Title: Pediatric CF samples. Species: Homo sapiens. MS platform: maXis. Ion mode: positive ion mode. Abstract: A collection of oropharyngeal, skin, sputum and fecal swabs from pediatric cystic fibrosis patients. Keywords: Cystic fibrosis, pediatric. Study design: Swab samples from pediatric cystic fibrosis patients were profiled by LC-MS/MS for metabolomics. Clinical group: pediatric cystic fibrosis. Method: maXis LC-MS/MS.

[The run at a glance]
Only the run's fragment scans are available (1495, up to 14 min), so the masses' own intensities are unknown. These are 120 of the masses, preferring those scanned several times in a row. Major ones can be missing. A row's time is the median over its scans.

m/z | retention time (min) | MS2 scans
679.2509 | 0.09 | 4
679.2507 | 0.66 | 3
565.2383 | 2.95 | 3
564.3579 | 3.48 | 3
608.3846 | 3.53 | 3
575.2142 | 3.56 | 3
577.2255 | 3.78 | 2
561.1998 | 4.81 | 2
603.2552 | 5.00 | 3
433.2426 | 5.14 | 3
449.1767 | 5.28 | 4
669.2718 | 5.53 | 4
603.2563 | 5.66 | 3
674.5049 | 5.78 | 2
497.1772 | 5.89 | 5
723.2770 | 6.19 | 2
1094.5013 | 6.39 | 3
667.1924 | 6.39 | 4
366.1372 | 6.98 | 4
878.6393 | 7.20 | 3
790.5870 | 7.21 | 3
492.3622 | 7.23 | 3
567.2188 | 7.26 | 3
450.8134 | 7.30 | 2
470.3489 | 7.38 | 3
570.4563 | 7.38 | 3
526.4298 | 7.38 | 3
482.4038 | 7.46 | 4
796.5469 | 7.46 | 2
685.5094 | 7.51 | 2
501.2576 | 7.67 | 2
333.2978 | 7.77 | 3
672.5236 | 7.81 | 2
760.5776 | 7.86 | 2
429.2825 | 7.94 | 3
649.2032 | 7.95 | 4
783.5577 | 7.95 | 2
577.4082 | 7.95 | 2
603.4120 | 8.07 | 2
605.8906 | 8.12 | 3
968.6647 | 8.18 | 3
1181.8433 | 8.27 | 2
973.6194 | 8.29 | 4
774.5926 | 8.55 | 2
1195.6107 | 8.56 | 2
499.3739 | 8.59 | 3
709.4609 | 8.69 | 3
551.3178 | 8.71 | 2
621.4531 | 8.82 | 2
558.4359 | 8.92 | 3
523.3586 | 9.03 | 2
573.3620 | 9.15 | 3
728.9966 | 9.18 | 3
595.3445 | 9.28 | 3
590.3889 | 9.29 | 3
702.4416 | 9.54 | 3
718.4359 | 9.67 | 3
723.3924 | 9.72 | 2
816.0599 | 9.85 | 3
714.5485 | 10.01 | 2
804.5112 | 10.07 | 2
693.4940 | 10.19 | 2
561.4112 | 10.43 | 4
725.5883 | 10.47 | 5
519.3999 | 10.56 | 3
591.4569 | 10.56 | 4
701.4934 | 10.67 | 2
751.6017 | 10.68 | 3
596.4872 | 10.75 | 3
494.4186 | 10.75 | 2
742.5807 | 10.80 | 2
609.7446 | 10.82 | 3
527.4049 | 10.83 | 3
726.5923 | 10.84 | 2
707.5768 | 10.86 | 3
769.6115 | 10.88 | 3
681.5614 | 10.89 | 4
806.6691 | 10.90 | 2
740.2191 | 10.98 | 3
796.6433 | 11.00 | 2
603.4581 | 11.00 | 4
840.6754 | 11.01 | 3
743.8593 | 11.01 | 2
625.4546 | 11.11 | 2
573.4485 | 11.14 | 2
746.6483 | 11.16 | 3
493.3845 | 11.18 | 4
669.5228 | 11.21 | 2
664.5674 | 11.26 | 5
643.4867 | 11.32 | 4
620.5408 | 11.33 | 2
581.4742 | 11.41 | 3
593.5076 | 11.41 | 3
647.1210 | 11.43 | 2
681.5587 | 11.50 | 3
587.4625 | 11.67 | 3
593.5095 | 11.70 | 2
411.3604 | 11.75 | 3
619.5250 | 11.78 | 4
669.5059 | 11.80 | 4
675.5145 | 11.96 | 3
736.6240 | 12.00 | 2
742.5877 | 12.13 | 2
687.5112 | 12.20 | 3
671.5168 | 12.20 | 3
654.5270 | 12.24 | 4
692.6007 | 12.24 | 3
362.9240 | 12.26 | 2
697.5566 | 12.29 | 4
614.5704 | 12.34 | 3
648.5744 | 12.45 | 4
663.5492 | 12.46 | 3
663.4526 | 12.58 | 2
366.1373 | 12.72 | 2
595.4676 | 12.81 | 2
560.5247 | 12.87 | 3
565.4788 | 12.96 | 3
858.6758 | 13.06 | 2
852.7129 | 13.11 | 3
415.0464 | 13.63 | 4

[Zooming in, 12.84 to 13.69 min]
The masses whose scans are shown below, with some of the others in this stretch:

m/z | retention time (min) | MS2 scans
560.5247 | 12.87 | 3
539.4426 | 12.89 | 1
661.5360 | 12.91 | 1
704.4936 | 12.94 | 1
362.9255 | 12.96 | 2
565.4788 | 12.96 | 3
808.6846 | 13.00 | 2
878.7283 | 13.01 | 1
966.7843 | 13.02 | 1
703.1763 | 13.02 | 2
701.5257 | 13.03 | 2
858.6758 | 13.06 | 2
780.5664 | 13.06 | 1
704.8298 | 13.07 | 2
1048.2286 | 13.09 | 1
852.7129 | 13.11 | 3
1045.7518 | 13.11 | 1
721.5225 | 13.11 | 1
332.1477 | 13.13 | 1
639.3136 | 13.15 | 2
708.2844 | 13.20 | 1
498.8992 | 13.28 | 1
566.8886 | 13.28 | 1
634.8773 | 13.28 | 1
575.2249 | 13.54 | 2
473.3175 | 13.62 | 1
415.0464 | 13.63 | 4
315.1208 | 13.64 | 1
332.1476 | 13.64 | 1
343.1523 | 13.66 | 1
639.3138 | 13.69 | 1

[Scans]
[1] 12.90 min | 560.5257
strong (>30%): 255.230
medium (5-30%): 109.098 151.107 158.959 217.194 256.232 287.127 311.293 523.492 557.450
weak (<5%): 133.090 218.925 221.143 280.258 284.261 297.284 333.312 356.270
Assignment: C33H70NO5+; most likely C33H66O5 as [M+NH4]+. No structure assigned. A better scan would help confirm this.
Fragment ions: 217.194: C16H25+; 255.230: C16H31O2+

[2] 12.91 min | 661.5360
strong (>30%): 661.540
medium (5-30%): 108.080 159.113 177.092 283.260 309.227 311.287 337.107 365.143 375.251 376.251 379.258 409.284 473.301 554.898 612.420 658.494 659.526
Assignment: Best ion formula, uncertain: C39H74NaO6+. A better scan would help confirm this.

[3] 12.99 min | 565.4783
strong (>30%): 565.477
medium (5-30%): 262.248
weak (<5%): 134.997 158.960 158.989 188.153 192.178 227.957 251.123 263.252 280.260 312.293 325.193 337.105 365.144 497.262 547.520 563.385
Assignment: Best ion formula, uncertain: C33H66NaO5+. Another ion of the same compound would help confirm this.

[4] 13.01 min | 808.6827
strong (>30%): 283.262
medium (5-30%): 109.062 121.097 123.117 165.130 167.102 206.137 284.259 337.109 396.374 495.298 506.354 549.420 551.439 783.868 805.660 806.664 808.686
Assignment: Small ions: 123.117 C9H15+, 121.097 C4H13N2O2+.

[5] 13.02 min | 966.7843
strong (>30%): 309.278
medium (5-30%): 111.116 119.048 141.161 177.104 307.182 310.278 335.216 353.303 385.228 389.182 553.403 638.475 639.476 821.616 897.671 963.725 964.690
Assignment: A weak lead: PA 54:4, C57H105O8P, [M+NH4]+.
Fragment ions: 111.116: C8H15+; 309.278: C20H37O2+; 353.303: C22H41O3+; 638.475: C33H69NO8P+; 639.476: C37H68O6P+

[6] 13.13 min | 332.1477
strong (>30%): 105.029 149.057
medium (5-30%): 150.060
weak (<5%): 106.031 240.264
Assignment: Composition C18H22NO5+; not identified further. A better scan would help confirm this. Some main peaks are unassigned, so the spectrum may be mixed.

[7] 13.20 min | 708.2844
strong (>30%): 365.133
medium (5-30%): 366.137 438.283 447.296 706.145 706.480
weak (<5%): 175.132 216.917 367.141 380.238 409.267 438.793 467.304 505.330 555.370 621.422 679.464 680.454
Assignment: Best ion formula, uncertain: C40H44NaO10+. What was isolated is the M+1 isotope of that ion.

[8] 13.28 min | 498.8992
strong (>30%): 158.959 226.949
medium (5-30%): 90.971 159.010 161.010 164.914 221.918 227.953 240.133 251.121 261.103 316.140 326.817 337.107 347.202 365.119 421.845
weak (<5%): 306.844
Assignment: Reads as salt cluster ion.

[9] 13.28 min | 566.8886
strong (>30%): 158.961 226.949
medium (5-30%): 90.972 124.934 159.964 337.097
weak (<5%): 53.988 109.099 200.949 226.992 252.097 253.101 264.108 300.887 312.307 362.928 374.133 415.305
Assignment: Reads as salt cluster ion.

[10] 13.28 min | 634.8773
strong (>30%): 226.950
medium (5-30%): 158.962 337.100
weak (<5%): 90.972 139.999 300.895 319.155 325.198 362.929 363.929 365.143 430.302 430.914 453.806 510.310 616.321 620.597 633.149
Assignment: Reads as salt cluster ion.

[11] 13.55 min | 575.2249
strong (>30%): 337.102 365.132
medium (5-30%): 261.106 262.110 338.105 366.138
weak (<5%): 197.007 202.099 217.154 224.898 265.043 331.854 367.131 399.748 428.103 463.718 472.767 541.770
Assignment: Best ion formula, uncertain: C31H36NaO9+. A better scan would help confirm this.

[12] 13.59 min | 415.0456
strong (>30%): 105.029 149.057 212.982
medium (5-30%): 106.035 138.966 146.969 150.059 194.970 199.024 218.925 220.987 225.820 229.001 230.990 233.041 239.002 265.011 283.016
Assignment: Best ion formula, uncertain: C15H16ClN4O6S+.
Fragment ions: 105.029: C2H5N2O3+; 212.982: C8H4ClNO4+•; 220.987: C4H10ClO6S+; 229.001: C8H6ClN2O4+; 230.990: C12H6ClNS+•; 265.011: C10H6ClN4O3+

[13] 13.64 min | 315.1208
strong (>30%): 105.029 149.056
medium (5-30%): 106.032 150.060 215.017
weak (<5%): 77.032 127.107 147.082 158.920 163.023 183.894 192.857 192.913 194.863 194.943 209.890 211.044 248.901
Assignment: Composition C18H19O5+; not identified further. Some main peaks are unassigned, so the spectrum may be mixed.

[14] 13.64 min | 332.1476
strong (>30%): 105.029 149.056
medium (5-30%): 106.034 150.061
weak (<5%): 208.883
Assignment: Composition C18H22NO5+; not identified further. A better scan would help confirm this. Some main peaks are unassigned, so the spectrum may be mixed.

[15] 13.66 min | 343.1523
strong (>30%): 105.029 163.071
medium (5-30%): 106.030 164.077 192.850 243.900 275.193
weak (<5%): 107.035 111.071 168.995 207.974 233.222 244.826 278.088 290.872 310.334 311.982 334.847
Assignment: Composition C20H23O5+; not identified further. Some main peaks are unassigned, so the spectrum may be mixed.

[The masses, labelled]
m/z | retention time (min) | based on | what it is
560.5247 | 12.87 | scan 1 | probably C33H66O5 [M+NH4]+
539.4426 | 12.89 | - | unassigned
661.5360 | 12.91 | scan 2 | tentatively C39H74NaO6+
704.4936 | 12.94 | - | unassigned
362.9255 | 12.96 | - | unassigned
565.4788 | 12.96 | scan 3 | tentatively C33H66NaO5+
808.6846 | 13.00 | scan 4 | unassigned
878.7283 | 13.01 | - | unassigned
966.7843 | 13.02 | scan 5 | tentatively PA 54:4, C57H105O8P [M+NH4]+
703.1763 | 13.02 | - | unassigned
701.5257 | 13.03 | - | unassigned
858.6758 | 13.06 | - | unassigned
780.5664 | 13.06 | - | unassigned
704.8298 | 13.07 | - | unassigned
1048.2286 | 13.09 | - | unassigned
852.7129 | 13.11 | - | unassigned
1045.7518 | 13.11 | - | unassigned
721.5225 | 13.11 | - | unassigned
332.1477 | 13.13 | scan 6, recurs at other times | probably C18H22NO5+ (the spectrum may be mixed) (perhaps background, or a peak's tail)
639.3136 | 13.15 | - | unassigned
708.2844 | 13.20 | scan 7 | perhaps an isotope peak of C40H44NaO10+
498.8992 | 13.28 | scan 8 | probably a salt cluster ion
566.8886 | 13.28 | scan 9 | probably a salt cluster ion
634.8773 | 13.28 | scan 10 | probably a salt cluster ion
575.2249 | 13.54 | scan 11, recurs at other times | tentatively C31H36NaO9+ (perhaps background, or a peak's tail)
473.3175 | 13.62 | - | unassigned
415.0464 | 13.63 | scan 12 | tentatively C15H16ClN4O6S+
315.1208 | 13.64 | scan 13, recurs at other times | probably C18H19O5+ (the spectrum may be mixed) (perhaps background, or a peak's tail)
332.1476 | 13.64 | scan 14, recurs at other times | probably C18H22NO5+ (the spectrum may be mixed) (perhaps background, or a peak's tail)
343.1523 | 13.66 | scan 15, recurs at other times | probably C20H23O5+ (the spectrum may be mixed) (perhaps background, or a peak's tail)
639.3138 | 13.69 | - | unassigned